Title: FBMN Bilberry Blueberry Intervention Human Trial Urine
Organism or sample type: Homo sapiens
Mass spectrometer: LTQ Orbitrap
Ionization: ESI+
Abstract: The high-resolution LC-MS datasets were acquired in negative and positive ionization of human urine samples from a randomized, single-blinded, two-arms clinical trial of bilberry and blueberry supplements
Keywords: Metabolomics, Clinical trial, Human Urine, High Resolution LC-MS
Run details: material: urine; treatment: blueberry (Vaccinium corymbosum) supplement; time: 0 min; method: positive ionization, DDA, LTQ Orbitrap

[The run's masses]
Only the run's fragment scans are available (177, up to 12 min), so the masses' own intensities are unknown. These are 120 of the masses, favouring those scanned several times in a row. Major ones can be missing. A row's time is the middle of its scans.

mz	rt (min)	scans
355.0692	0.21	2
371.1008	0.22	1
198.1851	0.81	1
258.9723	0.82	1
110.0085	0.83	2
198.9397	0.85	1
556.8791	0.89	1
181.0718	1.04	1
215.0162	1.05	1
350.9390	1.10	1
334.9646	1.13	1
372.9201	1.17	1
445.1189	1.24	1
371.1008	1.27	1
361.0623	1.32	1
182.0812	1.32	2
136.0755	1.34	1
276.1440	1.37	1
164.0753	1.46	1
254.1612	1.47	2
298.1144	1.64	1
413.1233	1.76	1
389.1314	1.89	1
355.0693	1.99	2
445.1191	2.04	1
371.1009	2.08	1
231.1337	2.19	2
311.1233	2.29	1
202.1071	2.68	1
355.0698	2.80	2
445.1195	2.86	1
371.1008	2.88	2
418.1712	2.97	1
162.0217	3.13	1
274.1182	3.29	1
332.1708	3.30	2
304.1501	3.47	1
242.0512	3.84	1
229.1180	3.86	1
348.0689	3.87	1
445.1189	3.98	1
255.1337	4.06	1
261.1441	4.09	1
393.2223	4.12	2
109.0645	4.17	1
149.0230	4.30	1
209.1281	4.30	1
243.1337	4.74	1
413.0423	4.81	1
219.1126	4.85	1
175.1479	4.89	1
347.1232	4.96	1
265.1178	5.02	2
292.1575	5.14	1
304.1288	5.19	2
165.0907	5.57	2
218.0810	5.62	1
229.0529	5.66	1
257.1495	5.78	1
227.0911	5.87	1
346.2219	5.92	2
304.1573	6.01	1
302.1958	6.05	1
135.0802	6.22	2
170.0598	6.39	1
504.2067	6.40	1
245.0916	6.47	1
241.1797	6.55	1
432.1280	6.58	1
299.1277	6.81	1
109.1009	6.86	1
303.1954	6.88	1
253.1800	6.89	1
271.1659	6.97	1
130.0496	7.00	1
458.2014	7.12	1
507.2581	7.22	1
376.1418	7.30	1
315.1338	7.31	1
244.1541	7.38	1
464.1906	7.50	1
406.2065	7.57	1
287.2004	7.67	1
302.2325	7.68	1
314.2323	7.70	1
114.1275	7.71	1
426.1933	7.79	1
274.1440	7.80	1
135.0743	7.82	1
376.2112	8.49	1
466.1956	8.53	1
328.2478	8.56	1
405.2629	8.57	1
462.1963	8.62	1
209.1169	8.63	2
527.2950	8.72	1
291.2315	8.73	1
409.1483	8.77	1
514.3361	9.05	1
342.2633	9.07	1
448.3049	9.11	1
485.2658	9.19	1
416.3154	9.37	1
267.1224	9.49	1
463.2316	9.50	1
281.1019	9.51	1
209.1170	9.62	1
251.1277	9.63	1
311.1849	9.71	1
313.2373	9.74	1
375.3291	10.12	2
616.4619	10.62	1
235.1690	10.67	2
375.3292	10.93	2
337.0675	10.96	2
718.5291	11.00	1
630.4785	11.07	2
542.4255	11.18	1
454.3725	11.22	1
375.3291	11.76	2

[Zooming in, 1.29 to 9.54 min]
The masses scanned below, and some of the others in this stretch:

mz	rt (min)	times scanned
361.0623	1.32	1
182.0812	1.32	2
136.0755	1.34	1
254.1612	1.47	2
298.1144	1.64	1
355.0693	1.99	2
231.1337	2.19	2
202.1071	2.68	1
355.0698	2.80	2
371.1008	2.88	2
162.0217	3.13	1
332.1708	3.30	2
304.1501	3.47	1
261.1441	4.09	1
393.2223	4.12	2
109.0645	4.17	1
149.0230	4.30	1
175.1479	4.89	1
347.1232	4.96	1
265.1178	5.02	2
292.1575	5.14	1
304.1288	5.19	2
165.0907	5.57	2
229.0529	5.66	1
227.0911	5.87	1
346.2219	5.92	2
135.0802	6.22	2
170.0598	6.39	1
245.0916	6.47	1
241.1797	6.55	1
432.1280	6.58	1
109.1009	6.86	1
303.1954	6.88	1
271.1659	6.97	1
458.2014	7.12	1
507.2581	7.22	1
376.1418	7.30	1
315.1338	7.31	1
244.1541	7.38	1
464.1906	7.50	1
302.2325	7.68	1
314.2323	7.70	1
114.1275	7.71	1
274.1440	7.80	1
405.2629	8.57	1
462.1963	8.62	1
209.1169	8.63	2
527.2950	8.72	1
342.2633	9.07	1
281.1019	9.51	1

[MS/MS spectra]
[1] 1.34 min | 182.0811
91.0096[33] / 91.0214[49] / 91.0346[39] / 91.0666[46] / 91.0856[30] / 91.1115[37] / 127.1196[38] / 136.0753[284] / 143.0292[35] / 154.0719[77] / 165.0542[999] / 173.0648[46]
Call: Likely formula C9H11NO3 ([M+H]+, ion C9H12NO3+).
Chance of each structure for C9H11NO3 [M+H]+:
- Tyrosine, NC(Cc1ccc(O)cc1)C(=O)O: 9%
- 2-[(2-hydroxyphenyl)methylamino]acetic acid, O=C(O)CNCc1ccccc1O: 3%
- none of these: 88%

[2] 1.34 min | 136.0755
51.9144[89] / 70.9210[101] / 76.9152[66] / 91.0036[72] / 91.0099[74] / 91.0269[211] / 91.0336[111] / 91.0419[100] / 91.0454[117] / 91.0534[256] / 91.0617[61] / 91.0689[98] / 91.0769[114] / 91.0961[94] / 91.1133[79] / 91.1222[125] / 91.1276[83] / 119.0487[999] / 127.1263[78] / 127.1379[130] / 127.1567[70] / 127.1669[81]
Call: Ion formula C8H10NO+; adduct and structure open.

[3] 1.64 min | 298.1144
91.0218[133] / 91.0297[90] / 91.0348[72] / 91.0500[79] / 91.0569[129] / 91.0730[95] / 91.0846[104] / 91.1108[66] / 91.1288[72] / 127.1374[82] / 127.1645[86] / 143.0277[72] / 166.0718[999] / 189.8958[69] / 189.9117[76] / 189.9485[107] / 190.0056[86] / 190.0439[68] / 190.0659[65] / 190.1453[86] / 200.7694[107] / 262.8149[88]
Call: Losses from the precursor: C5H8O4 to 166.0718. Ion formula probably C11H16N5O5+. Class: Purine nucleosides.

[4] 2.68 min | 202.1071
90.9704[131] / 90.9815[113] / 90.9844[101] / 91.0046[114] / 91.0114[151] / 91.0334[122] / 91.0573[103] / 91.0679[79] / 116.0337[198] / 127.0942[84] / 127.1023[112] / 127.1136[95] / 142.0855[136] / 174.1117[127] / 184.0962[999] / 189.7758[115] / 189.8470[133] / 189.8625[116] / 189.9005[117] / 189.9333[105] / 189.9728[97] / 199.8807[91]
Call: Ion formula C9H16NO4+; adduct and structure open.

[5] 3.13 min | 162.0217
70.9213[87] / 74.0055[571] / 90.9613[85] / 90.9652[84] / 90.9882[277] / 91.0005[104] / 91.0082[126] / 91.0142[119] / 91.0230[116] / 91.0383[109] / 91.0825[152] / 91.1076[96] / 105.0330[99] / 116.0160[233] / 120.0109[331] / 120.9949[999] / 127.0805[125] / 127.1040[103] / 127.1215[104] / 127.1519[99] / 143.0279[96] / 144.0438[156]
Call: Losses from the precursor: C2H2O to 120.0109, CH2O2 to 116.0160. Ion formula probably C5H8NO3S+.

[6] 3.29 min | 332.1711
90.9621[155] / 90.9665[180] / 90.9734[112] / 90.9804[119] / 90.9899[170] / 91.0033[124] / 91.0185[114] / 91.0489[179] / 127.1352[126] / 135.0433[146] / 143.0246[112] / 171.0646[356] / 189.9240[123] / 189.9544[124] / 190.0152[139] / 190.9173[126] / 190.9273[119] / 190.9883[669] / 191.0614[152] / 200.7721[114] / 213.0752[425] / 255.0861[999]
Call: Formula: undetermined. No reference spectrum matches.

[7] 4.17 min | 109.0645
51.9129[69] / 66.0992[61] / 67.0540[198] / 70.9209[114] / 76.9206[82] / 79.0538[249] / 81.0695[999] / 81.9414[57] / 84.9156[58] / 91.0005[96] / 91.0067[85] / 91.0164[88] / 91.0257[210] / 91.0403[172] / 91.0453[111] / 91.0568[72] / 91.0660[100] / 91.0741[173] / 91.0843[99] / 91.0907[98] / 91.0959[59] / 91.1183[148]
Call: Ion formula C7H9O+; adduct and structure open.

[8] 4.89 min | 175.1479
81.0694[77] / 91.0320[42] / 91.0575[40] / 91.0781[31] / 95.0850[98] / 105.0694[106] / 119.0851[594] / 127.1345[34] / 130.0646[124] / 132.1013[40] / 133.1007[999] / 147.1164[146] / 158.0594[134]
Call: Ion formula C13H19+; adduct and structure open.
Chance of each structure for C13H20O [M+H-H2O]+:
- 2,5,5-trimethyl-1,3,6,7-tetrahydronaphthalen-2-ol, CC1(O)CC=C2C(=CCCC2(C)C)C1: 12%
- CC1=CC2=CC(O)CC(C)(C)C2CC1 (in silico): 3%
- none of these: 85%

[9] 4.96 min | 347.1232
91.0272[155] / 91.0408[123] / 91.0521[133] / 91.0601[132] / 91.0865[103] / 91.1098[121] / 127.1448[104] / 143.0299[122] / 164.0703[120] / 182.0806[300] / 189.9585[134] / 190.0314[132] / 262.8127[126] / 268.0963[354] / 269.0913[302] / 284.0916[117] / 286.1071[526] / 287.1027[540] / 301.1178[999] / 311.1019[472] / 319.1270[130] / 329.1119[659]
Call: Likely formula C17H18N2O6 ([M+H]+, ion C17H19N2O6+).
Chance of each structure for C17H18N2O6 [M+H]+:
- O=Cc1cc(CCC(=O)O)c(Cc2[nH]c(C=O)cc2CCC(=O)O)[nH]1: 8%
- Miraxanthin V, O=C(O)C1=CC(=CC=NCCc2ccc(O)c(O)c2)CC(C(=O)O)N1: 7%
- none of these: 85%

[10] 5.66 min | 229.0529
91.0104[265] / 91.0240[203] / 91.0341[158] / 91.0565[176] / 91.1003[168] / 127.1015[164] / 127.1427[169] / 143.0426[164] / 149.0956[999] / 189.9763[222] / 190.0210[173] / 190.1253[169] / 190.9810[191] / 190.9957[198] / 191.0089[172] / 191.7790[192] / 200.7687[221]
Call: Losses from the precursor: SO3 to 149.0956. Formula: undetermined. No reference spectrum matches.

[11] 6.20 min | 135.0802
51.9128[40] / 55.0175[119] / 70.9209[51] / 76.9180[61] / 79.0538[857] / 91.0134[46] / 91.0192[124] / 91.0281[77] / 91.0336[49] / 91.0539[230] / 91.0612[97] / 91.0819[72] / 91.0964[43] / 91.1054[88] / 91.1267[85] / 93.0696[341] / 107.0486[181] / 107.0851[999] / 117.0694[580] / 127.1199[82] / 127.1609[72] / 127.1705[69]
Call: Ion formula C9H11O+; adduct and structure open.
Chance of each structure for C9H12O2 [M+H-H2O]+:
- 3a-hydroxy-5,6,7,7a-tetrahydro-4H-inden-1-one, O=C1C=CC2(O)CCCCC12: 5%
- 7-hydroxy-3a,4,5,6,7,7a-hexahydroinden-1-one, O=C1C=CC2CCCC(O)C12: 3%
- 3-(cyclohexen-1-yl)prop-2-enoic acid, O=C(O)C=CC1=CCCCC1: 3%
- none of these: 89%

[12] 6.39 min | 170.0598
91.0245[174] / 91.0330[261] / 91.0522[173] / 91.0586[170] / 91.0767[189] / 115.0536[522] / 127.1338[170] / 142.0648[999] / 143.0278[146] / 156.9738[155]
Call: Ion formula C11H8NO+; adduct and structure open.

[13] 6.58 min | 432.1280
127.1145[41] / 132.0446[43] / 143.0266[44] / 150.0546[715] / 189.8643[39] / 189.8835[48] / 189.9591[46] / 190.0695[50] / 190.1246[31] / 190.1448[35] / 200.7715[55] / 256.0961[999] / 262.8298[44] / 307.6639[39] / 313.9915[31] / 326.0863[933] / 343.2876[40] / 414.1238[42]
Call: Losses from the precursor: C6H8O6 to 256.0961. Ion formula probably C21H22NO9+.

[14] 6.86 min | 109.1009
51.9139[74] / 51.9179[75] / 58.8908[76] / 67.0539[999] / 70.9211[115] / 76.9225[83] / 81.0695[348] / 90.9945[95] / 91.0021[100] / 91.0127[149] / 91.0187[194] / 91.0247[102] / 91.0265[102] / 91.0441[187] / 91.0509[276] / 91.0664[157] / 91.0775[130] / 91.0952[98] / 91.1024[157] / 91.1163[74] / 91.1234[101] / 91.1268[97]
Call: Losses from the precursor: C2H4 to 81.0695, C3H6 to 67.0539. Ion formula probably C8H13+. Much of the strong signal is not assigned to this ion.

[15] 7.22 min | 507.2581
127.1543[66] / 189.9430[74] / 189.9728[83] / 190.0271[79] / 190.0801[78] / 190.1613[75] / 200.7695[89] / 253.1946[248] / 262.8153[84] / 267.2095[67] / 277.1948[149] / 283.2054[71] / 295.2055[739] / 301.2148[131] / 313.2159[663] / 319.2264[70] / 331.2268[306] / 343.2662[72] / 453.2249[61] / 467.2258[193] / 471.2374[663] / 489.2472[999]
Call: Ion formula probably C27H39O9+.

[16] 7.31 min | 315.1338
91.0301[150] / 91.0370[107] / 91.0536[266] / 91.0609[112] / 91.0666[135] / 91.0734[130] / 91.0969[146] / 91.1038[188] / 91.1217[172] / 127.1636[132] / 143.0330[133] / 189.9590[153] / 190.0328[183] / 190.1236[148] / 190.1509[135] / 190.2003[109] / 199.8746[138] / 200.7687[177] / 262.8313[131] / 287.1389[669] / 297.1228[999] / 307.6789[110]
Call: Losses from the precursor: H2O to 297.1228, CO to 287.1389. Likely formula C17H18N2O4 ([M+H]+, ion C17H19N2O4+).

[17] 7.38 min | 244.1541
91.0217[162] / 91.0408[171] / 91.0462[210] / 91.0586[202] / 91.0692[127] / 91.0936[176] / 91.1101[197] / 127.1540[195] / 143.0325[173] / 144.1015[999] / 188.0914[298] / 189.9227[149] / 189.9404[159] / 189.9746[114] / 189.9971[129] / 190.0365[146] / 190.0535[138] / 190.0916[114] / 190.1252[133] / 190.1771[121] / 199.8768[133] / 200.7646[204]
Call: Losses from the precursor: C4H8 to 188.0914. Ion formula C12H22NO4+; adduct and structure open. Much of the strong signal is not assigned to this ion.

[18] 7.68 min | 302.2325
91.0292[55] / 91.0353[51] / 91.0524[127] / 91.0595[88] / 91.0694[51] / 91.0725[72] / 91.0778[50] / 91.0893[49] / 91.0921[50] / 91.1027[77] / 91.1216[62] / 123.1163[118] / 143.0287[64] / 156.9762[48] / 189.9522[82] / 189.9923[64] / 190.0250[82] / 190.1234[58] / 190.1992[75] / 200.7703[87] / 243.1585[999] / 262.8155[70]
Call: Ion formula C16H32NO4+; adduct and structure open.

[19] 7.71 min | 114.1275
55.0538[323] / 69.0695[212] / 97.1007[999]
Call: Ion formula C7H16N+; adduct and structure open. Class: Organonitrogen compounds.

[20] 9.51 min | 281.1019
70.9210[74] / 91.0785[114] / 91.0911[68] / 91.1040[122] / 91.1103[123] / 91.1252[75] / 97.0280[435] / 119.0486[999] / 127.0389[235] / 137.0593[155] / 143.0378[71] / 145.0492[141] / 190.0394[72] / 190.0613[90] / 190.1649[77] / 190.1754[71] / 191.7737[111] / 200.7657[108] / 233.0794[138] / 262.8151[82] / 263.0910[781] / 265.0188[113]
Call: Ion formula C14H17O6+; adduct and structure open.

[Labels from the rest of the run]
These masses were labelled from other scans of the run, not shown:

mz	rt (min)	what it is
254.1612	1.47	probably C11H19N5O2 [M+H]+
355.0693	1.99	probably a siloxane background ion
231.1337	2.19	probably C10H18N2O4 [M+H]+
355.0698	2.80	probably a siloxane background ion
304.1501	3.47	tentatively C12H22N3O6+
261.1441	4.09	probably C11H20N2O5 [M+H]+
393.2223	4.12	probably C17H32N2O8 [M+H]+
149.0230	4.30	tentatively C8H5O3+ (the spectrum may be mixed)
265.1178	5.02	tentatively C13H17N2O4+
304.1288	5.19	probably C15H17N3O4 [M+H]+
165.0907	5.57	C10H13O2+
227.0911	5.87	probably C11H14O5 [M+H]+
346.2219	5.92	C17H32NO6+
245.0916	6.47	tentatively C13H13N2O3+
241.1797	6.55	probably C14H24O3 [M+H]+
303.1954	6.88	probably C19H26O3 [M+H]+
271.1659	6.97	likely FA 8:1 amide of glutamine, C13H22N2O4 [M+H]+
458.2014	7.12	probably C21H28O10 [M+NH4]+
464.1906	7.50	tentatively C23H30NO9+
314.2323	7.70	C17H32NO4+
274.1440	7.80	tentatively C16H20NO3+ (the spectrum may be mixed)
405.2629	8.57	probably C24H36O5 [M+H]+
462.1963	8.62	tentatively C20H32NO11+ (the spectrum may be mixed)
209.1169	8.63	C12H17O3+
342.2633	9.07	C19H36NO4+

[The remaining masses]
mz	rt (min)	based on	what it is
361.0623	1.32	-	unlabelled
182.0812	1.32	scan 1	probably C9H11NO3 [M+H]+
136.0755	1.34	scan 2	C8H10NO+
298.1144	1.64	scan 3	tentatively C11H16N5O5+
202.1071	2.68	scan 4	C9H16NO4+
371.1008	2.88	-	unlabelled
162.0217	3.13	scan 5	tentatively C5H8NO3S+
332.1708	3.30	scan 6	unlabelled
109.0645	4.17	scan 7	C7H9O+
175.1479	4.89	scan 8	C13H19+
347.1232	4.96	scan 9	probably C17H18N2O6 [M+H]+
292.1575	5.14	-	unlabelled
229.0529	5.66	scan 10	unlabelled
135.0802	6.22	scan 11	C9H11O+
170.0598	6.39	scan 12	C11H8NO+
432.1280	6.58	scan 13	tentatively C21H22NO9+
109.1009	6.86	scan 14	tentatively C8H13+ (the spectrum may be mixed)
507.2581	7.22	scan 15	tentatively C27H39O9+
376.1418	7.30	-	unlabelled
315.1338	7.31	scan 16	probably C17H18N2O4 [M+H]+
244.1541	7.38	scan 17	probably C12H22NO4+ (the spectrum may be mixed)
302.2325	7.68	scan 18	C16H32NO4+
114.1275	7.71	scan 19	C7H16N+
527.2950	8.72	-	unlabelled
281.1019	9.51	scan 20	C14H17O6+